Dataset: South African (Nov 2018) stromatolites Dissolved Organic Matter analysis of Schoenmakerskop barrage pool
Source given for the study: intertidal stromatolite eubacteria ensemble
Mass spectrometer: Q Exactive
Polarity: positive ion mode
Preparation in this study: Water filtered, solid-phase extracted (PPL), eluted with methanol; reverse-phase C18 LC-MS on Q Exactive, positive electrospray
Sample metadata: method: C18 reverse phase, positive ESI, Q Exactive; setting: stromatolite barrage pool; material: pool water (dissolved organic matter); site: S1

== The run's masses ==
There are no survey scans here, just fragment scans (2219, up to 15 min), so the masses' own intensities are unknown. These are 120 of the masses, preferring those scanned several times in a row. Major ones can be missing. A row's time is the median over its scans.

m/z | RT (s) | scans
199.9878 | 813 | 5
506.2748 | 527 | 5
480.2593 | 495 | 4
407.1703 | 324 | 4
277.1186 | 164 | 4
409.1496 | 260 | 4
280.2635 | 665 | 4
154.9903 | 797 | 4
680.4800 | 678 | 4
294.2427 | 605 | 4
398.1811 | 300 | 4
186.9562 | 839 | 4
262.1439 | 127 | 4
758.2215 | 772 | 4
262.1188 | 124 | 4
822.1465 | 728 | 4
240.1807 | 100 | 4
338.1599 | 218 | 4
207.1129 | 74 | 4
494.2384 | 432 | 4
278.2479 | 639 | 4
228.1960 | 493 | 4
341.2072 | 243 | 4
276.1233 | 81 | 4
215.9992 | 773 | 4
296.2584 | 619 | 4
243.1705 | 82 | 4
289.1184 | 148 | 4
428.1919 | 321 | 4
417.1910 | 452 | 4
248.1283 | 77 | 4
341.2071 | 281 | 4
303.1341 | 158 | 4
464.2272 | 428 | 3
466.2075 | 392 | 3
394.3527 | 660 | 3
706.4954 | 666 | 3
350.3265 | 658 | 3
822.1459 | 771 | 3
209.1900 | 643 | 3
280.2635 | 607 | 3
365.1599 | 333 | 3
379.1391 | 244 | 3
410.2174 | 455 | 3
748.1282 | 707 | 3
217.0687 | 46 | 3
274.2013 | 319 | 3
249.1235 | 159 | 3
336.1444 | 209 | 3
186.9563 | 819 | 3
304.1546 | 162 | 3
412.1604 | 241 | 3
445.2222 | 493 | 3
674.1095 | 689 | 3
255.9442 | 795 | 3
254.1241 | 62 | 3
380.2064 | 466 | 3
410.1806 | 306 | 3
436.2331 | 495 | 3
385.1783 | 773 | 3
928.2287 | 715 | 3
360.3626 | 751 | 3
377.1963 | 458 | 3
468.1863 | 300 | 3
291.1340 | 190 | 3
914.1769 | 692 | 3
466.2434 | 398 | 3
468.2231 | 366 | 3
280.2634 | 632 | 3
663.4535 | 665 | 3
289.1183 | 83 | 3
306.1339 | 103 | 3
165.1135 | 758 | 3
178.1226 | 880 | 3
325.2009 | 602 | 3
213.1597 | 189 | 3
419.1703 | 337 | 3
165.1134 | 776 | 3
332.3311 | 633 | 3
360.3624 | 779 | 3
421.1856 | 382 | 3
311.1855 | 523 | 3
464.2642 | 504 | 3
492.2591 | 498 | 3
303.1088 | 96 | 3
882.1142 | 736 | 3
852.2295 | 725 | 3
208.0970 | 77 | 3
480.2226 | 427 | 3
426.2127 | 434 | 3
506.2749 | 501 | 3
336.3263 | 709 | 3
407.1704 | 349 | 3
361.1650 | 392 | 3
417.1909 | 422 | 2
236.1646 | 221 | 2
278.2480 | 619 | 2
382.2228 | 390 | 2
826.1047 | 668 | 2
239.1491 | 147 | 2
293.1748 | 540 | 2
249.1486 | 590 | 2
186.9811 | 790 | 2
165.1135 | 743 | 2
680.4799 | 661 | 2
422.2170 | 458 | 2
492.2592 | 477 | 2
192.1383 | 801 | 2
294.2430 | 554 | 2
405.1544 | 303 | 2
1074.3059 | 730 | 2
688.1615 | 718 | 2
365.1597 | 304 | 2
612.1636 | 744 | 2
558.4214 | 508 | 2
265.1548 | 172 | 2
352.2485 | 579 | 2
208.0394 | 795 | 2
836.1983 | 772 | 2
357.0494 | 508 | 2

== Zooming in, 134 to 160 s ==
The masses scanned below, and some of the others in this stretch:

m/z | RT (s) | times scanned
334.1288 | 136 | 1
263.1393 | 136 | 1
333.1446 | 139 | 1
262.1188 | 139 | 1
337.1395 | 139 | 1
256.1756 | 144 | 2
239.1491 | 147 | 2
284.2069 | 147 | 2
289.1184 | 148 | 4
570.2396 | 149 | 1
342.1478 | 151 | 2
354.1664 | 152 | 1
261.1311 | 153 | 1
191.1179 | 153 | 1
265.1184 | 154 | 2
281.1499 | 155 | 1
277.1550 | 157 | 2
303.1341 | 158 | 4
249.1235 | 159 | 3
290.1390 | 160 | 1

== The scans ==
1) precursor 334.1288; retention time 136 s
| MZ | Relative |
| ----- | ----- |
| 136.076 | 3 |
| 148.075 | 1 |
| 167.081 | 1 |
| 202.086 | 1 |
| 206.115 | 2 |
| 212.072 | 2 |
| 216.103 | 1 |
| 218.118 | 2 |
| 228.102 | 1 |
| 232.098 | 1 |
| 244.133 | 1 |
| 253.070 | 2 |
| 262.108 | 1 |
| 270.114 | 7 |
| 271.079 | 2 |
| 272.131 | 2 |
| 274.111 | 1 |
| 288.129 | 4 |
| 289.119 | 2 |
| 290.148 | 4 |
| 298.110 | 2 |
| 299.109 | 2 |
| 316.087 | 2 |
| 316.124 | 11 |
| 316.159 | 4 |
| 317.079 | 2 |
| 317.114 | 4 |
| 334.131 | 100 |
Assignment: Losses from the precursor: CH2O2 + H2O to 270.114, C5H8O4 to 202.086. Small ions: 167.081 C8H11N2O2+, 136.076 C8H10NO+.

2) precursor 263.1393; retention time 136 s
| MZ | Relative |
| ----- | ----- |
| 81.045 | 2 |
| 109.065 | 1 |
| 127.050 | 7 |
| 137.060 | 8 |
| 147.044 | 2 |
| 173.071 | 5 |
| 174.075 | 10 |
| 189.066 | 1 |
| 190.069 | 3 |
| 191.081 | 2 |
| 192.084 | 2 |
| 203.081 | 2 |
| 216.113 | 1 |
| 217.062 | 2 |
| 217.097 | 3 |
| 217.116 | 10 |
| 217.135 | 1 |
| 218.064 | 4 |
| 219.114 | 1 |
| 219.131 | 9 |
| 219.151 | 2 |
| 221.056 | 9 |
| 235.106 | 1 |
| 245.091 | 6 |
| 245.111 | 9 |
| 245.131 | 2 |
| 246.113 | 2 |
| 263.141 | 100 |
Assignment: Losses from the precursor: CH2O2 to 217.135, C2H6O to 217.097. Small ions: 137.060 C8H9O2+, 127.050 C5H7N2O2+, 109.065 C7H9O+, 81.045 C4H5N2+.

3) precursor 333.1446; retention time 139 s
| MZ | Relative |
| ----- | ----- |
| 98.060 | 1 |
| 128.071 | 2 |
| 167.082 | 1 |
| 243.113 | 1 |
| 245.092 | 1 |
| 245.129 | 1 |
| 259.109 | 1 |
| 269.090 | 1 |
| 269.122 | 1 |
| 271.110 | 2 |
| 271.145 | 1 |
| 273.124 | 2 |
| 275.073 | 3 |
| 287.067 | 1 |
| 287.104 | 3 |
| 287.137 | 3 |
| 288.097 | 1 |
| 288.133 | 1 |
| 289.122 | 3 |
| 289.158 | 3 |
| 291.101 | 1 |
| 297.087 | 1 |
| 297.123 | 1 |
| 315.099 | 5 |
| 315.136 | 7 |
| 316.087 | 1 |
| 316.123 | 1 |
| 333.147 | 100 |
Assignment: Losses from the precursor: 2 H2O to 297.123, C2H4O2 to 273.124. Small ions: 167.082 C8H11N2O2+, 128.071 C6H10NO2+, 98.060 C5H8NO+.

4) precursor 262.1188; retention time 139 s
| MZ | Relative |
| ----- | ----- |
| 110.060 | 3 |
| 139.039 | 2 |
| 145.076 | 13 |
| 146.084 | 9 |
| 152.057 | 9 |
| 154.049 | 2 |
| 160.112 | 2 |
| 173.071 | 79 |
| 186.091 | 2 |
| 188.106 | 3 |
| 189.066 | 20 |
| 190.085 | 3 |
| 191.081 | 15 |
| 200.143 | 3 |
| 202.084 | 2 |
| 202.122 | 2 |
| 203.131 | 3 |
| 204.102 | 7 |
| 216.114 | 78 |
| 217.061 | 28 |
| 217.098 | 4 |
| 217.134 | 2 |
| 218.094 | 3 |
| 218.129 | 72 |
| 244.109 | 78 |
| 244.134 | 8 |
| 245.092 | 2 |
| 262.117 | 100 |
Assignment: Likely formula C13H15N3O3 ([M+H]+, ion C13H16N3O3+). Estimated probability 0.80.
Fragment ions: 262.117 C13H16N3O3+ (precursor) | 218.129 C12H16N3O+ (CO2 lost) | 217.098 C12H13N2O2+ (CH3NO lost) | 217.061 C11H9N2O3+ (C2H7N lost) | 216.114 C12H14N3O+ (CH2O2 lost) | 204.102 C12H14NO2+ (CH2N2O lost) | 191.081 C10H11N2O2+ (C3H5NO lost) | 189.066 C10H9N2O2+ (C3H7NO lost) | 173.071 C10H9N2O+ (C3H7NO2 lost) | 146.084 C9H10N2+• | 145.076 C9H9N2+

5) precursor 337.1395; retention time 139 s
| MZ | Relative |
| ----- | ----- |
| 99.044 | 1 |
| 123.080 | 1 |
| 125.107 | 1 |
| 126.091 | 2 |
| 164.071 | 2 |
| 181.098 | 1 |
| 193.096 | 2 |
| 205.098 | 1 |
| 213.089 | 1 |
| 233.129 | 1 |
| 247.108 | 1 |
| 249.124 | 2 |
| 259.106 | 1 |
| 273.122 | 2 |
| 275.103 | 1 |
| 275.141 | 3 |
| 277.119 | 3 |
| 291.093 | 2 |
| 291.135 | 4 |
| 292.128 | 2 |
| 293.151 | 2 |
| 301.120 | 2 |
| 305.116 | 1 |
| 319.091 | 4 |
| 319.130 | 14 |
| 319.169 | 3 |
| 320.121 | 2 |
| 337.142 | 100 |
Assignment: Losses from the precursor: C2H4O2 to 277.119, CH2O2 + H2O to 273.122. Small ions: 126.091 C7H12NO+, 125.107 C7H13N2+, 123.080 C8H11O+, 99.044 C5H7O2+.

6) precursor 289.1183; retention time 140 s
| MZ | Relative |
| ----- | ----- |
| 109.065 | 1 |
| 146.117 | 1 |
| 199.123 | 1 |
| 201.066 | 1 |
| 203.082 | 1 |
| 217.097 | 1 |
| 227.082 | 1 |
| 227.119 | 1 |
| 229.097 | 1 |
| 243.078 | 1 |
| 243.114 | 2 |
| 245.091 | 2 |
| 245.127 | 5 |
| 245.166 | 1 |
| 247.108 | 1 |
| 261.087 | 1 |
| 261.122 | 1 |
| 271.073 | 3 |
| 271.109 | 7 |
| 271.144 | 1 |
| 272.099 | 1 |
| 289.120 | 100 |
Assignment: Likely formula C15H16N2O4 ([M+H]+, ion C15H17N2O4+). Estimated probability 0.75.
Structure candidates for C15H16N2O4 [M+H]+, most likely first: Apaziquone, Cn1c(C=CCO)c(CO)c2c1C(=O)C=C(N1CC1)C2=O 27% | CC1=NC(=Cc2[nH]c(C)c(C(=O)O)c2C)C(C)=C1C(=O)O 4% | none of these 69%
Fragment ions: 289.120 C15H17N2O4+ (precursor) | 271.109 C15H15N2O3+ (H2O lost) | 261.122 C14H17N2O3+ (CO lost) | 261.087 C13H13N2O4+ (C2H4 lost) | 247.108 C13H15N2O3+ (C2H2O lost) | 245.091 C13H13N2O3+ (C2H4O lost) | 229.097 C13H13N2O2+ (C2H4O2 lost) | 227.119 C14H15N2O+ (CH2O3 lost) | 227.082 C13H11N2O2+ (C2H6O2 lost) | 217.097 C12H13N2O2+ (C3H4O2 lost) | 203.082 C11H11N2O2+ (C4H6O2 lost) | 201.066 C11H9N2O2+ (C4H8O2 lost) | 199.123 C13H15N2+ (C2H2O4 lost) | 109.065 C7H9O+

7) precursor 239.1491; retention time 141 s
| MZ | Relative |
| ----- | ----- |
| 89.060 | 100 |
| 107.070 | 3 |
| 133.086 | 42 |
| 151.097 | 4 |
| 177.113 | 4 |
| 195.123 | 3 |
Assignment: Ion formula C10H23O6+; adduct and structure open. Estimated probability 1.00. Likely class: Organooxygen compounds. Possibly formed in the source.
Fragment ions: 177.113 C8H17O4+ (C2H6O2 lost) | 133.086 C6H13O3+ | 89.060 C4H9O2+

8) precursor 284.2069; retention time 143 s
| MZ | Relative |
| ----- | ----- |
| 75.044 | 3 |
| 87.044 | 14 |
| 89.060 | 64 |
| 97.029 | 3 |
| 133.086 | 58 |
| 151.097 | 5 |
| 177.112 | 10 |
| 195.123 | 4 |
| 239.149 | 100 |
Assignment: Tentatively 3,6,9,12,15-Pentaoxaheptadecan-1-ol, CCOCCOCCOCCOCCOCCO (C12H26O6, [M+NH4]+). Estimated probability 0.55.
Structure candidates for C12H26O6 [M+NH4]+, most likely first: 3,6,9,12,15-Pentaoxaheptadecan-1-ol, CCOCCOCCOCCOCCOCCO 55% | none of these 45%
Fragment ions: 239.149 C10H23O6+ (C2H7N lost) | 195.123 C8H19O5+ (C4H11NO lost) | 151.097 C6H15O4+ | 133.086 C6H13O3+ | 89.060 C4H9O2+ | 87.044 C4H7O2+

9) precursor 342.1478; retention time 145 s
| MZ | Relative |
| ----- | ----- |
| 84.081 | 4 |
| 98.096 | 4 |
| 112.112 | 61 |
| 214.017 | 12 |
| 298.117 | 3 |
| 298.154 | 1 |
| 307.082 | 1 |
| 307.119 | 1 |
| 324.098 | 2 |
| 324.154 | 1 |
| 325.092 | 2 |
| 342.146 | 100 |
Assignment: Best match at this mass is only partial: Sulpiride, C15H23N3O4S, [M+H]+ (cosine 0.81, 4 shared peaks). Formula candidates: C15H24N3O4S+ 0.28. Small ions: 112.112 C7H14N+, 98.096 C6H12N+, 84.081 C5H10N+.

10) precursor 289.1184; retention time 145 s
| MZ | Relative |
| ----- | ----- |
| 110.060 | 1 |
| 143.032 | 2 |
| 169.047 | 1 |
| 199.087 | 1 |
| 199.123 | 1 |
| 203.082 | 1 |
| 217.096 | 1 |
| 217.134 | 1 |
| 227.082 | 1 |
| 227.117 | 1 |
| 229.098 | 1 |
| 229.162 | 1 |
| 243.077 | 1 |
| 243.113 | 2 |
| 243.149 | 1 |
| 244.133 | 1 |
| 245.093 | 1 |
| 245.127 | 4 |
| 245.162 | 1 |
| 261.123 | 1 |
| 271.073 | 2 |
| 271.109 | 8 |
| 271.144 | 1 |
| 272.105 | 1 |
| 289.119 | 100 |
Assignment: Likely formula C15H16N2O4 ([M+H]+, ion C15H17N2O4+). Estimated probability 0.74.
Structure candidates for C15H16N2O4 [M+H]+, most likely first: Apaziquone, Cn1c(C=CCO)c(CO)c2c1C(=O)C=C(N1CC1)C2=O 27% | CC1=NC(=Cc2[nH]c(C)c(C(=O)O)c2C)C(C)=C1C(=O)O 4% | none of these 69%
Fragment ions: 289.119 C15H17N2O4+ (precursor) | 271.109 C15H15N2O3+ (H2O lost) | 261.123 C14H17N2O3+ (CO lost) | 243.113 C14H15N2O2+ (CH2O2 lost) | 243.077 C13H11N2O3+ (C2H6O lost) | 229.098 C13H13N2O2+ (C2H4O2 lost) | 227.117 C14H15N2O+ (CH2O3 lost) | 227.082 C13H11N2O2+ (C2H6O2 lost) | 217.134 C13H17N2O+ (C2O3 lost) | 217.096 C12H13N2O2+ (C3H4O2 lost) | 203.082 C11H11N2O2+ (C4H6O2 lost) | 199.123 C13H15N2+ (C2H2O4 lost) | 199.087 C12H11N2O+ (C3H6O3 lost) | 110.060 C6H8NO+

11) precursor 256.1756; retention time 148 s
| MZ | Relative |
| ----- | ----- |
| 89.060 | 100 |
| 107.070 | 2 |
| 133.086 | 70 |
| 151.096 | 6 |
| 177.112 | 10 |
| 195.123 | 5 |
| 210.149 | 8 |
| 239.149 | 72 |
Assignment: [M+NH4]+ of C10H22O6: pentaethylene glycol, OCCOCCOCCOCCOCCO. Estimated probability 0.91. Likely class: Organooxygen compounds.
Structure candidates for C10H22O6 [M+NH4]+, most likely first: pentaethylene glycol, OCCOCCOCCOCCOCCO 91% | none of these 9%
Fragment ions: 239.149 C10H23O6+ (NH3 lost) | 195.123 C8H19O5+ (piece *OCCOCCOCCOCCO) | 177.112 C8H17O4+ (piece *CCOCCOCCOCCO) | 151.096 C6H15O4+ (piece *OCCOCCOCCO) | 133.086 C6H13O3+ (piece *CCOCCOCCO) | 89.060 C4H9O2+ (piece *CCOCCO)

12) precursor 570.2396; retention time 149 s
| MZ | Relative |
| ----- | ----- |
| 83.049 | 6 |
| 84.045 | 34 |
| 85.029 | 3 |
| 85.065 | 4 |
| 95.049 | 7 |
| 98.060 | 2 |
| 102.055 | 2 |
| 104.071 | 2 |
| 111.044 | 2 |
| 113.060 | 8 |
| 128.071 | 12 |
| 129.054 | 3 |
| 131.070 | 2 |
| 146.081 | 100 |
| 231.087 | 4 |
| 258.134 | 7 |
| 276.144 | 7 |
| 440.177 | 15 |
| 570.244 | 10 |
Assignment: Tentative composition C23H40NO15+. Estimated probability 0.82.
Fragment ions: 570.244 C23H40NO15+ (precursor) | 440.177 C17H30NO12+ | 276.144 C12H22NO6+ | 258.134 C12H20NO5+ | 146.081 C6H12NO3+ | 128.071 C6H10NO2+ | 113.060 C6H9O2+ | 95.049 C6H7O+ | 84.045 C4H6NO+ | 83.049 C5H7O+

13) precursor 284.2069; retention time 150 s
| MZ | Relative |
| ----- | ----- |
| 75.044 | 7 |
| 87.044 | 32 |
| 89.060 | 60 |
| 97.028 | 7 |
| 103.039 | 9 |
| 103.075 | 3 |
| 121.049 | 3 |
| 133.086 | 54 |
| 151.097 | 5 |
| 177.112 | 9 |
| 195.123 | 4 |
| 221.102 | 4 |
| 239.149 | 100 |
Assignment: Tentatively 3,6,9,12,15-Pentaoxaheptadecan-1-ol, CCOCCOCCOCCOCCOCCO (C12H26O6, [M+NH4]+). Estimated probability 0.53.
Structure candidates for C12H26O6 [M+NH4]+, most likely first: 3,6,9,12,15-Pentaoxaheptadecan-1-ol, CCOCCOCCOCCOCCOCCO 53% | none of these 47%
Fragment ions: 239.149 C10H23O6+ (C2H7N lost) | 151.097 C6H15O4+ | 133.086 C6H13O3+ | 103.039 C4H7O3+ | 97.028 C5H5O2+ | 89.060 C4H9O2+ | 87.044 C4H7O2+ | 75.044 C3H7O2+

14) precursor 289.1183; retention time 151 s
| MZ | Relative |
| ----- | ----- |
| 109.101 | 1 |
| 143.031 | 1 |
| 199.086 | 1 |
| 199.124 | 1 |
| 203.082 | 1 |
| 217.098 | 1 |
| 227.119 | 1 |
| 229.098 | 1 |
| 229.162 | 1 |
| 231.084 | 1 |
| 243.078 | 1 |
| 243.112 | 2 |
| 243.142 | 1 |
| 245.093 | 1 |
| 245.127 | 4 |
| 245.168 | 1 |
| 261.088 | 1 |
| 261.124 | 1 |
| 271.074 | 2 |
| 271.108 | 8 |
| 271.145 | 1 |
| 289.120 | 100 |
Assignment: Tentative composition C15H17N2O4+. Another ion of the same compound would help confirm this.

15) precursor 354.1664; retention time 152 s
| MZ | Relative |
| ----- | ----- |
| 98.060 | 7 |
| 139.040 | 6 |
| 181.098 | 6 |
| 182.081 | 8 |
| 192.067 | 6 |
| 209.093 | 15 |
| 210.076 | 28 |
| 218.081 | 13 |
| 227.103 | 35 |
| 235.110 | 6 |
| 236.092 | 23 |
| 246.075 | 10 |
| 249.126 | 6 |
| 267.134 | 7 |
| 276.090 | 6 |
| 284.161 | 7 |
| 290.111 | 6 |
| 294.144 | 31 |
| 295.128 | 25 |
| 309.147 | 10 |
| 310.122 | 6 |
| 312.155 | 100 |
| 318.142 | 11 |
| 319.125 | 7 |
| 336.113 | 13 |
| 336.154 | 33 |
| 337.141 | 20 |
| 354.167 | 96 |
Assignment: Ion formula C16H24N3O6+; adduct and structure open. Estimated probability 0.94.
Fragment ions: 354.167 C16H24N3O6+ (precursor) | 312.155 C14H22N3O5+ (C2H2O lost) | 295.128 C14H19N2O5+ (C2H5NO lost) | 294.144 C14H20N3O4+ (C2H4O2 lost) | 284.161 C13H22N3O4+ (C3H2O2 lost) | 267.134 C13H19N2O4+ (C3H5NO2 lost) | 246.075 C13H12NO4+ | 236.092 C12H14NO4+ | 227.103 C10H15N2O4+ | 218.081 C12H12NO3+ | 210.076 C10H12NO4+ | 209.093 C10H13N2O3+ | 182.081 C9H12NO3+ | 139.040 C7H7O3+ | 98.060 C5H8NO+

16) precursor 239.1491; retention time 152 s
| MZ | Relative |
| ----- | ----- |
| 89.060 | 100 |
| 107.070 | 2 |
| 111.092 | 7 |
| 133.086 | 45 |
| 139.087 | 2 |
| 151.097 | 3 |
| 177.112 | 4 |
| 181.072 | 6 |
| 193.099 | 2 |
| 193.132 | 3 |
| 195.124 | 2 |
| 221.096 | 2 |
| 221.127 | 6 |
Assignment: Comes out with scan 11, and together they fit one molecule, C10H22O6, as [M+NH4]+ there and [M+H]+ here. From this scan alone: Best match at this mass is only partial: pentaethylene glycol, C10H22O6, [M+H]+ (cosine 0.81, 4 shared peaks). Formula candidates: C10H23O6+ 0.74. The first would be C10H22O6 as [M+H]+. Under C10H23O6+: assigned product ions: 177.112 C8H17O4+, 133.086 C6H13O3+, 89.060 C4H9O2+.

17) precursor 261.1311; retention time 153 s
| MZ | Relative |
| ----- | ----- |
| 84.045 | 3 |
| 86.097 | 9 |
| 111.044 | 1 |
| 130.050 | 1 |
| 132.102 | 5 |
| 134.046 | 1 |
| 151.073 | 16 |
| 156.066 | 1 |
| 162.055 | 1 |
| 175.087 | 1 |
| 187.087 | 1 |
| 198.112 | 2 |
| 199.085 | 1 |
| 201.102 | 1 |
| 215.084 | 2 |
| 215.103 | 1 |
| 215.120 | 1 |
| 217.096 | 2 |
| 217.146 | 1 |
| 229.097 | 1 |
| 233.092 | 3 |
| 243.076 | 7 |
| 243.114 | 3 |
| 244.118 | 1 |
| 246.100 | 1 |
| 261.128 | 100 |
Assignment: Small ions: 132.102 C6H14NO2+, 86.097 C5H12N+, 84.045 C4H6NO+.

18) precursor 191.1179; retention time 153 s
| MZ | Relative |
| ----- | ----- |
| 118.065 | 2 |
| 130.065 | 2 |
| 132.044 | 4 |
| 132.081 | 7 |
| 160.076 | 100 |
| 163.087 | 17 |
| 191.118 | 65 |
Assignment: Neutral formula C11H14N2O ([M+H]+); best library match alline, SMILES CN1CCC2(O)c3ccccc3NC12.
Fragment ions: 191.118 C11H15N2O+ (precursor) | 160.076 C10H10NO+ (CH5N lost) | 132.081 C9H10N+ (C2H5NO lost) | 132.044 C8H6NO+ (C3H9N lost) | 130.065 C9H8N+ (C2H7NO lost) | 118.065 C8H8N+ (C3H7NO lost)

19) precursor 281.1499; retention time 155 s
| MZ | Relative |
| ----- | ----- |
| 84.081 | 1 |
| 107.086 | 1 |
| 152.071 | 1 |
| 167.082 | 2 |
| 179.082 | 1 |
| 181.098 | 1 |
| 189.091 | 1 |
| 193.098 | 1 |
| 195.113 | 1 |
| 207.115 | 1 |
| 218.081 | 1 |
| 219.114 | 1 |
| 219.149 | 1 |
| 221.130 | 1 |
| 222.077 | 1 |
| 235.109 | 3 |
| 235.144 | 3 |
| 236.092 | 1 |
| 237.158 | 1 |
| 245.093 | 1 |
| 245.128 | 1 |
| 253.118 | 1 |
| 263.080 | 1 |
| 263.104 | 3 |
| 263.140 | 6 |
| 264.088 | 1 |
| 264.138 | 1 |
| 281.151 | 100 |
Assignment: Likely formula C14H20N2O4 ([M+H]+, ion C14H21N2O4+). A better scan would help confirm this. Estimated probability 0.72.
Fragment ions: 281.151 C14H21N2O4+ (precursor) | 263.140 C14H19N2O3+ (H2O lost) | 253.118 C12H17N2O4+ (C2H4 lost) | 245.128 C14H17N2O2+ (2 H2O lost) | 236.092 C12H14NO4+ (C2H7N lost) | 235.144 C13H19N2O2+ (CH2O2 lost) | 222.077 C11H12NO4+ (C3H9N lost) | 219.149 C13H19N2O+ (CH2O3 lost) | 219.114 C12H15N2O2+ (C2H6O2 lost) | 218.081 C12H12NO3+ | 195.113 C10H15N2O2+ (C4H6O2 lost) | 193.098 C10H13N2O2+ (C4H8O2 lost) | 189.091 C12H13O2+ (C2H8N2O2 lost) | 181.098 C9H13N2O2+ | 179.082 C9H11N2O2+ | 167.082 C8H11N2O2+ | 152.071 C8H10NO2+ | 107.086 C8H11+ | 84.081 C5H10N+

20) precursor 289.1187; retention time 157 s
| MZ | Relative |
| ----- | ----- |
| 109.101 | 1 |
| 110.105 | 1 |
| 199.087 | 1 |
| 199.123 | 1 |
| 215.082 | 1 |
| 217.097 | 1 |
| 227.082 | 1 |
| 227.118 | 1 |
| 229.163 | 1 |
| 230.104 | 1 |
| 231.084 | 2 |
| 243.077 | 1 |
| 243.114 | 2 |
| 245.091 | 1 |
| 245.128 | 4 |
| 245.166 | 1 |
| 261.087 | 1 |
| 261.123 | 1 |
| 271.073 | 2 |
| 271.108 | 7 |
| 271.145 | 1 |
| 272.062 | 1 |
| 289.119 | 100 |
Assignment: Likely formula C15H16N2O4 ([M+H]+, ion C15H17N2O4+). Estimated probability 0.74.
Structure candidates for C15H16N2O4 [M+H]+, most likely first: Apaziquone, Cn1c(C=CCO)c(CO)c2c1C(=O)C=C(N1CC1)C2=O 27% | CC1=NC(=Cc2[nH]c(C)c(C(=O)O)c2C)C(C)=C1C(=O)O 4% | none of these 69%
Fragment ions: 289.119 C15H17N2O4+ (precursor) | 271.108 C15H15N2O3+ (H2O lost) | 261.123 C14H17N2O3+ (CO lost) | 261.087 C13H13N2O4+ (C2H4 lost) | 245.128 C14H17N2O2+ (CO2 lost) | 243.114 C14H15N2O2+ (CH2O2 lost) | 243.077 C13H11N2O3+ (C2H6O lost) | 227.118 C14H15N2O+ (CH2O3 lost) | 227.082 C13H11N2O2+ (C2H6O2 lost) | 217.097 C12H13N2O2+ (C3H4O2 lost) | 215.082 C12H11N2O2+ (C3H6O2 lost) | 199.123 C13H15N2+ (C2H2O4 lost) | 199.087 C12H11N2O+ (C3H6O3 lost) | 109.101 C8H13+

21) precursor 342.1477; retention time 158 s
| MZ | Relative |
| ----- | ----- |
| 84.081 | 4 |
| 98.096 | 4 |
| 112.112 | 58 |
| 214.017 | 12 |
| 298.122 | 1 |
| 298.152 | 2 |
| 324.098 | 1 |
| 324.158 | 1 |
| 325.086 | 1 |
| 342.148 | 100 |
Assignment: [M+H]+ of C15H23N3O4S: Sulpiride, CCN1CCCC1CNC(=O)c1cc(S(N)(=O)=O)ccc1OC. Estimated probability 0.96.
Structure candidates for C15H23N3O4S [M+H]+, most likely first: Sulpiride, CCN1CCCC1CNC(=O)c1cc(S(N)(=O)=O)ccc1OC 96% | none of these 4%
Fragment ions: 342.148 C15H24N3O4S+ (precursor) | 214.017 C8H8NO4S+ (piece *C(=O)c1cc(S(N)(=O)=O)ccc1OC) | 112.112 C7H14N+ (piece *CC1CCCN1CC) | 98.096 C6H12N+ (piece *C1CCCN1CC) | 84.081 C5H10N+

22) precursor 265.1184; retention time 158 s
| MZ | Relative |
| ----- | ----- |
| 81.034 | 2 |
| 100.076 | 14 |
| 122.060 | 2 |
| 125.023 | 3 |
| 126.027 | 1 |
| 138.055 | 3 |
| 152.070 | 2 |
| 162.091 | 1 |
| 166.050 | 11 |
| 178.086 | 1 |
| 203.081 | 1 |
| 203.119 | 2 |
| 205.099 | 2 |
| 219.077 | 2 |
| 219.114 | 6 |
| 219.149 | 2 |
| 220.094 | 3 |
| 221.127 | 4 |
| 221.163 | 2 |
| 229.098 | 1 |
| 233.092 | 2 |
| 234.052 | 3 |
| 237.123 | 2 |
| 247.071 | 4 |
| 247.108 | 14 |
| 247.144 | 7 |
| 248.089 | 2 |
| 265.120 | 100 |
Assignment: Formula candidates: C13H17N2O4+ 0.93. The first would be C13H16N2O4 as [M+H]+. Under C13H17N2O4+: assigned ions: 247.108 C13H15N2O3+, 237.123 C12H17N2O3+, 233.092 C12H13N2O3+, 219.114 C12H15N2O2+, 219.077 C11H11N2O3+, 203.081 C11H11N2O2+, 178.086 C10H12NO2+, 166.050 C8H8NO3+, 162.091 C10H12NO+, 152.070 C8H10NO2+, 138.055 C7H8NO2+, 125.023 C6H5O3+, 122.060 C7H8NO+, 100.076 C5H10NO+, 81.034 C5H5O+. Losses from the precursor: H2O to 247.108, CO to 237.123, CH4O to 233.092, CH2O2 to 219.114.

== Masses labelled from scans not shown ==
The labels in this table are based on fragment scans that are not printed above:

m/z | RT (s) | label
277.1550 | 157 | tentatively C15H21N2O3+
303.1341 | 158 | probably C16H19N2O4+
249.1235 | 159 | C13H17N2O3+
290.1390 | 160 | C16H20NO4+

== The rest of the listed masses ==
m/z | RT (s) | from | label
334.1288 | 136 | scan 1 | unknown
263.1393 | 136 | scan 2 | unknown
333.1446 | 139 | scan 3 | unknown
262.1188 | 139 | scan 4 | probably C13H15N3O3 [M+H]+
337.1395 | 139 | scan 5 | unknown
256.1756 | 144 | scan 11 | pentaethylene glycol, C10H22O6 [M+NH4]+, usually a lab contaminant
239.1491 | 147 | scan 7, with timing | probably [M+H]+ of the molecule that gives 256.1756 (pentaethylene glycol), usually a lab contaminant
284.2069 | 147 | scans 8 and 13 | tentatively 3,6,9,12,15-Pentaoxaheptadecan-1-ol, C12H26O6 [M+NH4]+, usually a lab contaminant
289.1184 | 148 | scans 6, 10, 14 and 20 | probably C15H16N2O4 [M+H]+
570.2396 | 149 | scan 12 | tentatively C23H40NO15+
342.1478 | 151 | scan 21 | Sulpiride, C15H23N3O4S [M+H]+
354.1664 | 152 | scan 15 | C16H24N3O6+
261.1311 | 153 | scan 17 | unknown
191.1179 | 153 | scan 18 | putatively alline, C11H14N2O [M+H]+
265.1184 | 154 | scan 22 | unknown
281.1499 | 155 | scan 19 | probably C14H20N2O4 [M+H]+

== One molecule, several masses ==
- At 144 s, 2 masses probably come from one molecule, pentaethylene glycol (C10H22O6), usually a lab contaminant: 256.1756 [M+NH4]+ and 239.1491 [M+H]+.